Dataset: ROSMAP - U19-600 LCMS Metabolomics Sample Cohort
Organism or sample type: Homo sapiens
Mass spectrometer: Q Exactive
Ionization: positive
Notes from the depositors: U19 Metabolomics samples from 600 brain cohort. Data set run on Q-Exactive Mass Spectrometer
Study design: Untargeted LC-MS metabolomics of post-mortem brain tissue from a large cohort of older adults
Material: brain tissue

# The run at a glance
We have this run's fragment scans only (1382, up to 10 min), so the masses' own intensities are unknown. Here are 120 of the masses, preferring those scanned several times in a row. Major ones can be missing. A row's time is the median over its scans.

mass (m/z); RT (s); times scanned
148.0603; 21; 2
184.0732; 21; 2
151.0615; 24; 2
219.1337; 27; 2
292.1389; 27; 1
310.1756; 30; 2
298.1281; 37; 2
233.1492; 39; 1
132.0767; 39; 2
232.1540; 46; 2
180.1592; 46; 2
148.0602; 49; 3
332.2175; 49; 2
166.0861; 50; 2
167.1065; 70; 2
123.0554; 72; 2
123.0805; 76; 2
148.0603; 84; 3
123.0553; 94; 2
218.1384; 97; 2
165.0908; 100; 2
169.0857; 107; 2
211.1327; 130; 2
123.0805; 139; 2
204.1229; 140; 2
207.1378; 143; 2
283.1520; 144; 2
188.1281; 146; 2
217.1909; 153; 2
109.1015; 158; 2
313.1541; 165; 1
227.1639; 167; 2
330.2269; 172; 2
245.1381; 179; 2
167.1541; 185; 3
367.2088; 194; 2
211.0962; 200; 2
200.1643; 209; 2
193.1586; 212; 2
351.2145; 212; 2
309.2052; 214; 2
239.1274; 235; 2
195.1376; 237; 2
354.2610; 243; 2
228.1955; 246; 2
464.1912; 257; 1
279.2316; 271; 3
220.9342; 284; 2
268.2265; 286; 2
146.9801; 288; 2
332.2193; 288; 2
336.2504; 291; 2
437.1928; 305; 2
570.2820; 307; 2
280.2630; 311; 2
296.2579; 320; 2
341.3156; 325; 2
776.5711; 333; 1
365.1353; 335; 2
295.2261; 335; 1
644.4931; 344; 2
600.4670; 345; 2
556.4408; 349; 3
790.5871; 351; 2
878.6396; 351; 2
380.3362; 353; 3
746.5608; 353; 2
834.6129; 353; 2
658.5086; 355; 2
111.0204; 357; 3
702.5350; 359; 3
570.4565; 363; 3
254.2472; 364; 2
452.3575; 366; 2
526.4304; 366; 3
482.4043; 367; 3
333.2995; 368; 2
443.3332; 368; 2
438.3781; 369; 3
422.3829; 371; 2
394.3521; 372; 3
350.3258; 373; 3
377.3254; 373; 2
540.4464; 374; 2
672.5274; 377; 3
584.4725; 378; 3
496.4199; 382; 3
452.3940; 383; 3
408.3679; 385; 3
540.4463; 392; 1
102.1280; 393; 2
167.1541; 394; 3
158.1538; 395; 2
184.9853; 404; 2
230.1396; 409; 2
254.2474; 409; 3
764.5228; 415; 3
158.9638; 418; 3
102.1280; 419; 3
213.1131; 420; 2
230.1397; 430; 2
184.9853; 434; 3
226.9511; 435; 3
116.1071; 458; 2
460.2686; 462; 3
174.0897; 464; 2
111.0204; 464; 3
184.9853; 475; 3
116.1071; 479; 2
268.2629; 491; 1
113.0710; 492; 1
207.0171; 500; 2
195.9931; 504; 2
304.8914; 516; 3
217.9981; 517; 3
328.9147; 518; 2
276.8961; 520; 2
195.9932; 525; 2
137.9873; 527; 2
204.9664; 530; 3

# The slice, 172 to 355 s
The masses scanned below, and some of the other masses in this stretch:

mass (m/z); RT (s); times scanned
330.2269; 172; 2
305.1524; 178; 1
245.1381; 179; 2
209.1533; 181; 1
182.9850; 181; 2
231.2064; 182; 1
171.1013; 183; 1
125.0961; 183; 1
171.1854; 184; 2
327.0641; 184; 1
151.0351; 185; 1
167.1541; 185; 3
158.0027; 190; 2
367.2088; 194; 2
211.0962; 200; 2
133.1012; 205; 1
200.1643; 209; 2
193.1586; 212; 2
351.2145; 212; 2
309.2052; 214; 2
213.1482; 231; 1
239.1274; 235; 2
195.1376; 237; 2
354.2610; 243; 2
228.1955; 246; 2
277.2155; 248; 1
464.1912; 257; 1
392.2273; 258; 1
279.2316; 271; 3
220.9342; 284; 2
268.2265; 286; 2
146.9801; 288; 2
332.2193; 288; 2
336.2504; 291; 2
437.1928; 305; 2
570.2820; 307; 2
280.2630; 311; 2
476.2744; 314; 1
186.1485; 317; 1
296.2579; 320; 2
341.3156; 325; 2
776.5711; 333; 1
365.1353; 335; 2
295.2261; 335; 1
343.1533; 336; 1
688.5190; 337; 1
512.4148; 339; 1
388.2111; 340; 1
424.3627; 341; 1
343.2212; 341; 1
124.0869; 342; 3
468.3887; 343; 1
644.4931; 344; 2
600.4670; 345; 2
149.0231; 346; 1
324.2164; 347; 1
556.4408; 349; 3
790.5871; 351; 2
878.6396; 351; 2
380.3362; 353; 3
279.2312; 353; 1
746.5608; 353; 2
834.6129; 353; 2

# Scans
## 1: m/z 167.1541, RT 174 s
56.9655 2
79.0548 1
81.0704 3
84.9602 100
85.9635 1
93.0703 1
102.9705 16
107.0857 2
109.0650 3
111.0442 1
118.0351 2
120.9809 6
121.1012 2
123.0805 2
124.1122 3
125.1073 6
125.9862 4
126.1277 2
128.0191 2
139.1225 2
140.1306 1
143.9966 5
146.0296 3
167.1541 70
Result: Best ion formula, uncertain: C10H19N2+. The call may need more than this one scan. Much of the strong signal is not assigned to this ion.

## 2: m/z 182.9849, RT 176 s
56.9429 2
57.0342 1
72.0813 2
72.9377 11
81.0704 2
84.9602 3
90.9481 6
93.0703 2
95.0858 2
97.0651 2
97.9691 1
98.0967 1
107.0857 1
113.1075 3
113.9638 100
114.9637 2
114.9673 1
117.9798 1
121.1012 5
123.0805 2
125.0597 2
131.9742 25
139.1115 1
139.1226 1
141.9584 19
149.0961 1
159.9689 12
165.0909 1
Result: Likely inorganic or metal-containing ion.

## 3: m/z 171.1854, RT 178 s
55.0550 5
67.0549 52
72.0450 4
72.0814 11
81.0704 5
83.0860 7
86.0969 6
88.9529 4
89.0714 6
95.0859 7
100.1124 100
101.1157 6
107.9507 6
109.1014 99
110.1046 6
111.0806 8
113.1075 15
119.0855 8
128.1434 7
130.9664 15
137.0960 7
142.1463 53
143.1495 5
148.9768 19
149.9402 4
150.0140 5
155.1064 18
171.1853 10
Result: C10H23N2+; most likely C10H22N2 as [M+H]+. No structure assigned.
Peak formulas, by exact mass:
  m/z 55.0550 C4H7+ (loss of C6H16N2)
  m/z 67.0549 C5H7+
  m/z 72.0814 C4H10N+ (loss of C6H13N)
  m/z 81.0704 C6H9+
  m/z 83.0860 C6H11+ (loss of C4H12N2)
  m/z 86.0969 C5H12N+ (loss of C5H11N)
  m/z 100.1124 C6H14N+ (loss of C4H9N)
  m/z 113.1075 C6H13N2+ (loss of C4H10)
  m/z 128.1434 C8H18N+ (loss of C2H5N)
  m/z 171.1853 precursor

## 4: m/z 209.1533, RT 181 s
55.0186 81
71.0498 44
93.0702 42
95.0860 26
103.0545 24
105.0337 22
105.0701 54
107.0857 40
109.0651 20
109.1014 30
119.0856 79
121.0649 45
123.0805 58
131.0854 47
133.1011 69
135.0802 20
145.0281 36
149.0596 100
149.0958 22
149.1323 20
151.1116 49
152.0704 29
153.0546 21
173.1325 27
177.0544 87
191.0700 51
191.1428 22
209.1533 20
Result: The ion is C13H21O2+.
Peak formulas, by exact mass:
  m/z 55.0186 C3H3O+ (loss of C10H18O)
  m/z 71.0498 C4H7O+ (loss of C9H14O)
  m/z 93.0702 C7H9+ (loss of C6H12O2)
  m/z 95.0860 C7H11+ (loss of C6H10O2)
  m/z 103.0545 C8H7+
  m/z 105.0337 C7H5O+
  m/z 105.0701 C8H9+ (loss of C5H12O2)
  m/z 107.0857 C8H11+ (loss of C5H10O2)
  m/z 109.0651 C7H9O+ (loss of C6H12O)
  m/z 109.1014 C8H13+ (loss of C5H8O2)
  m/z 119.0856 C9H11+ (loss of C4H10O2)
  m/z 121.0649 C8H9O+ (loss of C5H12O)
  m/z 123.0805 C8H11O+ (loss of C5H10O)
  m/z 131.0854 C10H11+
  m/z 133.1011 C10H13+ (loss of C3H8O2)
  m/z 135.0802 C9H11O+ (loss of C4H10O)
  m/z 149.0958 C10H13O+ (loss of C3H8O)
  m/z 149.1323 C11H17+ (loss of C2H4O2)
  m/z 151.1116 C10H15O+ (loss of C3H6O)
  m/z 173.1325 C13H17+ (loss of 2 H2O)
  m/z 191.1428 C13H19O+ (loss of H2O)
  m/z 209.1533 precursor

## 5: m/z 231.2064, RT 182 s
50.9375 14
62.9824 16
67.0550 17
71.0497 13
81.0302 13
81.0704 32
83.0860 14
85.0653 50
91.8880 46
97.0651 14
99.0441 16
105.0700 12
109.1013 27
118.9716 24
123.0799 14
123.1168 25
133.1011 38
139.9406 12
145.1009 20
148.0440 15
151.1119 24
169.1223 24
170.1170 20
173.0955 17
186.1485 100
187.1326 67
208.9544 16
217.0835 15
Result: Precursor loses C2H7N to 186.1485. Small ions: 123.1168 C9H15+, 109.1013 C8H13+, 85.0653 C5H9O+, 83.0860 C6H11+. No confident formula. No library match.

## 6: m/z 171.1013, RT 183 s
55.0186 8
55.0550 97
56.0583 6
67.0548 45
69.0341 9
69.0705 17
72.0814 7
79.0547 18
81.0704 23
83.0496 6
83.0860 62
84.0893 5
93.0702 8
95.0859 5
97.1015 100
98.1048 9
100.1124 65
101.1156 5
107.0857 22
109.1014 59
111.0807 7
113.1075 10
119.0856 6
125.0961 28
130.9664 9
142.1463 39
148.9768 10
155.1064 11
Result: C9H15O3+; most likely C9H14O3 as [M+H]+. No structure assigned.
Peak formulas, by exact mass:
  m/z 55.0186 C3H3O+ (loss of C6H12O2)
  m/z 55.0550 C4H7+ (loss of C5H8O3)
  m/z 67.0548 C5H7+ (loss of C4H8O3)
  m/z 69.0341 C4H5O+ (loss of C5H10O2)
  m/z 69.0705 C5H9+ (loss of C4H6O3)
  m/z 79.0547 C6H7+ (loss of C3H8O3)
  m/z 81.0704 C6H9+ (loss of C3H6O3)
  m/z 83.0496 C5H7O+ (loss of C4H8O2)
  m/z 83.0860 C6H11+ (loss of C3H4O3)
  m/z 93.0702 C7H9+ (loss of C2H6O3)
  m/z 95.0859 C7H11+ (loss of C2H4O3)
  m/z 97.1015 C7H13+ (loss of C2H2O3)
  m/z 107.0857 C8H11+ (loss of CH2O2 + H2O)
  m/z 109.1014 C8H13+ (loss of CH2O3)
  m/z 111.0807 C7H11O+ (loss of C2H4O2)
  m/z 125.0961 C8H13O+ (loss of CH2O2)

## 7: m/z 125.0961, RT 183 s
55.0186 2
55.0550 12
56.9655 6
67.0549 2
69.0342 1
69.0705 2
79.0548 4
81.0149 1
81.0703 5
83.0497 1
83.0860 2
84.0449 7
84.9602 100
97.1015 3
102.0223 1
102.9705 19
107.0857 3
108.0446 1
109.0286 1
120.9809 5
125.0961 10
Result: C8H13O+; most likely C8H12O as [M+H]+. No structure assigned. Much of the strong signal is not assigned to this ion.

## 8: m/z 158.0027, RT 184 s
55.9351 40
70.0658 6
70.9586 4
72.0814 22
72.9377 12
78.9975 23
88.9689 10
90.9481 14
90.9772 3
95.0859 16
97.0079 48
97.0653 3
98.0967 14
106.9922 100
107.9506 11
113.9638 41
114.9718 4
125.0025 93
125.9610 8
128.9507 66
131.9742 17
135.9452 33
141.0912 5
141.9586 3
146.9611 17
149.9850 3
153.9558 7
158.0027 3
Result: Reads as iron adduct ion (FeC5H10O2+). A better scan would help confirm this.

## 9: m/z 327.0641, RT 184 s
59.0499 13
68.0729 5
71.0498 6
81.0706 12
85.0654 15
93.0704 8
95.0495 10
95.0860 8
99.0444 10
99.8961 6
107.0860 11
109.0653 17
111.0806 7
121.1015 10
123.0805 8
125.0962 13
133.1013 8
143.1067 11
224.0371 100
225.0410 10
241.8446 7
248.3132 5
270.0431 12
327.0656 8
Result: C13H15N2O6S+; most likely C13H14N2O6S as [M+H]+. No structure assigned. A better scan would help confirm this.
Peak formulas, by exact mass:
  m/z 59.0499 C3H7O+
  m/z 71.0498 C4H7O+
  m/z 81.0706 C6H9+
  m/z 85.0654 C5H9O+
  m/z 93.0704 C7H9+
  m/z 95.0495 C6H7O+
  m/z 95.0860 C7H11+
  m/z 99.0444 C5H7O2+
  m/z 107.0860 C8H11+
  m/z 109.0653 C7H9O+
  m/z 111.0806 C7H11O+
  m/z 121.1015 C9H13+
  m/z 123.0805 C8H11O+
  m/z 133.1013 C10H13+ (loss of C3H2N2O6S)
  m/z 224.0371 C10H10NO3S+ (loss of C3H5NO3)
  m/z 270.0431 C11H12NO5S+ (loss of C2H3NO)
  m/z 327.0656 precursor

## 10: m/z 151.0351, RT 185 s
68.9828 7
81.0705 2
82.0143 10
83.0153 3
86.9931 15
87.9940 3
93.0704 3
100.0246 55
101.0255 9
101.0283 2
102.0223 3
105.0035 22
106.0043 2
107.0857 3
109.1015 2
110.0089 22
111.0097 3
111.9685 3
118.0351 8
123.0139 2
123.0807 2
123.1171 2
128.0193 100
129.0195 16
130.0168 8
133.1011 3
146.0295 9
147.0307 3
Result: Reads as magnesium adduct ion (MgC5H7N2O2+).

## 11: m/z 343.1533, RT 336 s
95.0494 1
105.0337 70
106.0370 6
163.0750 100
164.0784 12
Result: [M+H]+ of C20H22O5; best candidate, uncertain: Di(propylene glycol) dibenzoate, CC(COCC(C)OC(=O)c1ccccc1)OC(=O)c1ccccc1. Likely class: Benzene and substituted derivatives.
Peak formulas, by exact mass:
  m/z 105.0337 C7H5O+
  m/z 163.0750 C10H11O2+ (loss of C10H12O3)
Chance of each structure for C20H22O5 [M+H]+:
  Di(propylene glycol) dibenzoate, CC(COCC(C)OC(=O)c1ccccc1)OC(=O)c1ccccc1, p=0.61
  2-(2-benzoyloxypropoxy)propyl benzoate, CC(COC(=O)c1ccccc1)OCC(C)OC(=O)c1ccccc1, p=0.11
  3-(3-benzoyloxypropoxy)propyl benzoate, O=C(OCCCOCCCOC(=O)c1ccccc1)c1ccccc1, p=0.10
  2-(1-benzoyloxypropan-2-yloxy)propyl benzoate, CC(COC(=O)c1ccccc1)OC(C)COC(=O)c1ccccc1, p=0.09
  not listed, p=0.09

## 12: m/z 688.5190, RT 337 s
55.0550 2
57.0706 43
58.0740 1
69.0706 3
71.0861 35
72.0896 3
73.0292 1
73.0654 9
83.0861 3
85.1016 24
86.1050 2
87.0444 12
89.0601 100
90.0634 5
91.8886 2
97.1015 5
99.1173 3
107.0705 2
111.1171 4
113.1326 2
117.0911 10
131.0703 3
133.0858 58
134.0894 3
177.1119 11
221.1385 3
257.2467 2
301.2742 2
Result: Tentatively CCCCCCCCCCCCOCCOCCOCCOCCOCCOCCOCCOCCOCCOCCOCCO or a related isomer (C34H70O12, [M+NH4]+). Likely class: Organooxygen compounds.
Peak formulas, by exact mass:
  m/z 57.0706 C4H9+
  m/z 71.0861 C5H11+
  m/z 73.0654 C4H9O+
  m/z 85.1016 C6H13+
  m/z 87.0444 C4H7O2+
  m/z 89.0601 C4H9O2+
  m/z 97.1015 C7H13+
  m/z 117.0911 C6H13O2+
  m/z 133.0858 C6H13O3+
  m/z 177.1119 C8H17O4+

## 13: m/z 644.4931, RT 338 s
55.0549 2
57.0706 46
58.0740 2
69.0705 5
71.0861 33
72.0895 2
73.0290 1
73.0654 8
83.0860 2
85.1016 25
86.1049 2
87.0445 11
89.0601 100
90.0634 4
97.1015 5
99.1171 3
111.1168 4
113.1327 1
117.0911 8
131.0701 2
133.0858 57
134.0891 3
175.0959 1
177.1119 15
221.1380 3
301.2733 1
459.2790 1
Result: Tentatively CCCCCCCCCCCCOCCOCCOCCOCCOCCOCCOCCOCCOCCOCCO or a related isomer (C32H66O11, [M+NH4]+). Likely class: Organooxygen compounds.
Peak formulas, by exact mass:
  m/z 57.0706 C4H9+
  m/z 69.0705 C5H9+
  m/z 71.0861 C5H11+
  m/z 73.0654 C4H9O+
  m/z 85.1016 C6H13+
  m/z 87.0445 C4H7O2+
  m/z 89.0601 C4H9O2+
  m/z 97.1015 C7H13+
  m/z 111.1168 C8H15+
  m/z 117.0911 C6H13O2+
  m/z 133.0858 C6H13O3+
  m/z 177.1119 C8H17O4+

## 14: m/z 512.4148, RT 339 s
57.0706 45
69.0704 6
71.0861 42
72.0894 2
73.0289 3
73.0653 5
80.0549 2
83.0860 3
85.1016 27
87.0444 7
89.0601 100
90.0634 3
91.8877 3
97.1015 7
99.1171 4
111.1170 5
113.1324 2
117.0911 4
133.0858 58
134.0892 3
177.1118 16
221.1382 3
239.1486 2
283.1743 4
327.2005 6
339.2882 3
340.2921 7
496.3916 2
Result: Tentatively Dodecylheptaglycol, CCCCCCCCCCCCOCCOCCOCCOCCOCCOCCOCCO or a related isomer (C26H54O8, [M+NH4]+). Likely class: Organooxygen compounds.
Peak formulas, by exact mass:
  m/z 57.0706 C4H9+
  m/z 69.0704 C5H9+
  m/z 71.0861 C5H11+
  m/z 73.0653 C4H9O+
  m/z 85.1016 C6H13+
  m/z 87.0444 C4H7O2+
  m/z 89.0601 C4H9O2+
  m/z 97.1015 C7H13+
  m/z 111.1170 C8H15+
  m/z 117.0911 C6H13O2+
  m/z 133.0858 C6H13O3+
  m/z 177.1118 C8H17O4+

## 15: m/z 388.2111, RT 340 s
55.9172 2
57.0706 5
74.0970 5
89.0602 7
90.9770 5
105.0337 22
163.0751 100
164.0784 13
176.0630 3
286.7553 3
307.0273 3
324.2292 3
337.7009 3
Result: Best ion formula, uncertain: C22H30NO5+.
Peak formulas, by exact mass:
  m/z 57.0706 C4H9+
  m/z 105.0337 C7H5O+
  m/z 163.0751 C10H11O2+

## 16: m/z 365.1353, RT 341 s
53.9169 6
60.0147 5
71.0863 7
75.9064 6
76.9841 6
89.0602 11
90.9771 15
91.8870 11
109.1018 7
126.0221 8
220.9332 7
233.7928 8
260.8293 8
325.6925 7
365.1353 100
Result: Appears at about the same time as scan 11, and together they fit one molecule, C20H22O5, as [M+H]+ there and [M+Na]+ here. That would make the ion C20H22NaO5+.

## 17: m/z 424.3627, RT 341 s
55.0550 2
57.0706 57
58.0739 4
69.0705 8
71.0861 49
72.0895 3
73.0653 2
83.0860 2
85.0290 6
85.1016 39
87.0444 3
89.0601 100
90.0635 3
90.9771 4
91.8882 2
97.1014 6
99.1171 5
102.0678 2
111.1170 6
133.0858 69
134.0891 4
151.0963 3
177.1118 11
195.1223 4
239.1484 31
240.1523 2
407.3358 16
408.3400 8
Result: Tentatively Laureth-5, CCCCCCCCCCCCOCCOCCOCCOCCOCCO or a related isomer (C22H46O6, [M+NH4]+). Likely class: Organooxygen compounds.
Peak formulas, by exact mass:
  m/z 57.0706 C4H9+
  m/z 69.0705 C5H9+
  m/z 71.0861 C5H11+
  m/z 85.0290 C4H5O2+
  m/z 85.1016 C6H13+
  m/z 97.1014 C7H13+
  m/z 99.1171 C7H15+
  m/z 111.1170 C8H15+
  m/z 239.1484 C10H23O6+ (loss of C12H27N)

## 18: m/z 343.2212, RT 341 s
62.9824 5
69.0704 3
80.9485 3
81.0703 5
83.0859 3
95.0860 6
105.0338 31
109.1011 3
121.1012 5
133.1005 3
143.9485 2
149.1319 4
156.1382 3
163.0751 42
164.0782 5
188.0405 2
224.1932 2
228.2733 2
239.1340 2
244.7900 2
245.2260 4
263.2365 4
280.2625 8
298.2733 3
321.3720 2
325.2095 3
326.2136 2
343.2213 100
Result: Small ions: 156.1382 C9H18NO+, 121.1012 C9H13+, 109.1011 C8H13+, 95.0860 C7H11+, 83.0859 C6H11+, 81.0703 C6H9+, 69.0704 C5H9+. No confident formula. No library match.

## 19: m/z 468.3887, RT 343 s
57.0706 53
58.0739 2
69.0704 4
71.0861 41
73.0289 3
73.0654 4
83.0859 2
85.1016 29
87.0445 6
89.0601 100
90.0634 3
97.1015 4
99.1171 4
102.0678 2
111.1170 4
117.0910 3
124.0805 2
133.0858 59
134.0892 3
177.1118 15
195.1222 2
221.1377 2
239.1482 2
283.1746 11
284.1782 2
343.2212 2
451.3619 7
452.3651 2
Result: Tentatively Hexaethylene glycol monododecyl ether, CCCCCCCCCCCCOCCOCCOCCOCCOCCOCCO or a related isomer (C24H50O7, [M+NH4]+). Likely class: Organooxygen compounds.
Peak formulas, by exact mass:
  m/z 57.0706 C4H9+
  m/z 69.0704 C5H9+
  m/z 71.0861 C5H11+
  m/z 85.1016 C6H13+
  m/z 87.0445 C4H7O2+
  m/z 97.1015 C7H13+
  m/z 111.1170 C8H15+
  m/z 283.1746 C12H27O7+ (loss of C12H27N)

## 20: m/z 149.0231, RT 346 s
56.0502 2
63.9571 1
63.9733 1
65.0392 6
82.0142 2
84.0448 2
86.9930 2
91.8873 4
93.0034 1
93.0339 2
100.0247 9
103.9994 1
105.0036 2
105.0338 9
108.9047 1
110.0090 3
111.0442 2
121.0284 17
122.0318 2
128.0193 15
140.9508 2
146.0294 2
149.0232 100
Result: The ion is C8H5O3+.

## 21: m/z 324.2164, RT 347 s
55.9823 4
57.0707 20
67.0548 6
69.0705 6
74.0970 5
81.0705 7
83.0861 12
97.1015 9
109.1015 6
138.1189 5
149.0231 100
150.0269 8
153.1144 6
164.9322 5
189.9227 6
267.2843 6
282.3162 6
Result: C18H30NO4+; most likely C18H26O4 as [M+NH4]+. No structure assigned. Likely class: Benzene and substituted derivatives.
Peak formulas, by exact mass:
  m/z 57.0707 C4H9+
  m/z 67.0548 C5H7+
  m/z 69.0705 C5H9+
  m/z 81.0705 C6H9+
  m/z 83.0861 C6H11+
  m/z 97.1015 C7H13+
  m/z 109.1015 C8H13+
  m/z 149.0231 C8H5O3+

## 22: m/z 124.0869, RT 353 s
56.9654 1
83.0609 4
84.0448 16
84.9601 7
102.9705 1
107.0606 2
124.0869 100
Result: Best ion formula, uncertain: C6H10N3+.

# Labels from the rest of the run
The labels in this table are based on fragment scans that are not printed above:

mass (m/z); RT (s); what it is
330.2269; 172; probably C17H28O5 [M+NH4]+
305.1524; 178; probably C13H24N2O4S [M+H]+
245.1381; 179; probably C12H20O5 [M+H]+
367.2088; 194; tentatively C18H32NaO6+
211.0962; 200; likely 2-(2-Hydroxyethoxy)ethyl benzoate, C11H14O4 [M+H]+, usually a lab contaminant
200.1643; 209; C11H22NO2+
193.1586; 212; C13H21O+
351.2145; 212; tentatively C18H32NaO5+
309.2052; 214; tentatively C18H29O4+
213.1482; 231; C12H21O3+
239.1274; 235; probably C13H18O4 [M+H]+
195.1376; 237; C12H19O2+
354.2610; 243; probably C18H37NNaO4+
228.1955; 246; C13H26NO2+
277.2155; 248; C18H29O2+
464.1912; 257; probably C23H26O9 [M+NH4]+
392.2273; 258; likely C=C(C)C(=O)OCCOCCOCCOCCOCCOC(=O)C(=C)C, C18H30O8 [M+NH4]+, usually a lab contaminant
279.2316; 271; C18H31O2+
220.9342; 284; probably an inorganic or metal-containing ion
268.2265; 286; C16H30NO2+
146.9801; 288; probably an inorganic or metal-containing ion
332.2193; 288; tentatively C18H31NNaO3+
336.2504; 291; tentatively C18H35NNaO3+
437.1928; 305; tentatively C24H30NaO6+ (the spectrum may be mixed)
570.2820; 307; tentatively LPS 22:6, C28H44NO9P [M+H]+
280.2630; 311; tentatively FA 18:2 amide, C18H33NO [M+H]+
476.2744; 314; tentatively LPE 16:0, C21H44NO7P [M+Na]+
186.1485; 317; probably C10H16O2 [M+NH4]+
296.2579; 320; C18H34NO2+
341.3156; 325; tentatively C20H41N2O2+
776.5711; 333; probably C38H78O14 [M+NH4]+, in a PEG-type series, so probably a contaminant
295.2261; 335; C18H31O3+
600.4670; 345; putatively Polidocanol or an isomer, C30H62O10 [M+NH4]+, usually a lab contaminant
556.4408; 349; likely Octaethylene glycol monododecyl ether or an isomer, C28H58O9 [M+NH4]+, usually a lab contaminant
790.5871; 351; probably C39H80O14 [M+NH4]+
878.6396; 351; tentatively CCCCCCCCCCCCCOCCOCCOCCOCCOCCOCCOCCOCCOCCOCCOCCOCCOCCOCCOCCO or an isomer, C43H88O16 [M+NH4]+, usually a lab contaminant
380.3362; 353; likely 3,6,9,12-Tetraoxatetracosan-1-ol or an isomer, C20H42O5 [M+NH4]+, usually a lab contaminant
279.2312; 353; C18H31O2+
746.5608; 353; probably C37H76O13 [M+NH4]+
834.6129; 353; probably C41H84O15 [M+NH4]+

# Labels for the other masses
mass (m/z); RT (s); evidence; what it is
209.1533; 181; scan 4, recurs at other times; C13H21O2+ (perhaps background, or a peak's tail)
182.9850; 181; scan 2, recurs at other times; probably an inorganic or metal-containing ion (perhaps background, or a peak's tail)
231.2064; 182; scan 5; unassigned
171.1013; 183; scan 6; probably C9H14O3 [M+H]+
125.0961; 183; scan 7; probably C8H12O [M+H]+ (the spectrum may be mixed)
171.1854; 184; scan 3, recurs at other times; probably C10H22N2 [M+H]+ (perhaps background, or a peak's tail)
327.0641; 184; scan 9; probably C13H14N2O6S [M+H]+
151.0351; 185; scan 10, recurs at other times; probably a magnesium adduct ion (perhaps background, or a peak's tail)
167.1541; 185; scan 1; tentatively C10H19N2+ (the spectrum may be mixed)
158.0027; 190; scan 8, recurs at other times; probably an iron adduct ion (perhaps background, or a peak's tail)
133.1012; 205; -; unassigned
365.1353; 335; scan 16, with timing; probably [M+Na]+ of the molecule that gives 343.1533 (tentatively Di(propylene glycol) dibenzoate), usually a lab contaminant
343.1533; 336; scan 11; tentatively Di(propylene glycol) dibenzoate, C20H22O5 [M+H]+, usually a lab contaminant
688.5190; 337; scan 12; tentatively CCCCCCCCCCCCOCCOCCOCCOCCOCCOCCOCCOCCOCCOCCOCCO or an isomer, C34H70O12 [M+NH4]+, usually a lab contaminant
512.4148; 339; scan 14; tentatively Dodecylheptaglycol or an isomer, C26H54O8 [M+NH4]+, usually a lab contaminant
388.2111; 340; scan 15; tentatively C22H30NO5+
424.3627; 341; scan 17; tentatively Laureth-5 or an isomer, C22H46O6 [M+NH4]+, usually a lab contaminant
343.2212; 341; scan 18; unassigned
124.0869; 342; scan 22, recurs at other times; tentatively C6H10N3+ (perhaps background, or a peak's tail)
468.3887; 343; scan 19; tentatively Hexaethylene glycol monododecyl ether or an isomer, C24H50O7 [M+NH4]+, usually a lab contaminant
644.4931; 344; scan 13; tentatively CCCCCCCCCCCCOCCOCCOCCOCCOCCOCCOCCOCCOCCOCCO or an isomer, C32H66O11 [M+NH4]+, usually a lab contaminant
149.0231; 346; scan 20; probably C8H5O3+
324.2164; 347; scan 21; probably C18H26O4 [M+NH4]+

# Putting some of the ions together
- At 336 s, 2 masses probably come from one molecule, tentatively Di(propylene glycol) dibenzoate (C20H22O5), usually a lab contaminant: 343.1533 [M+H]+ and 365.1353 [M+Na]+.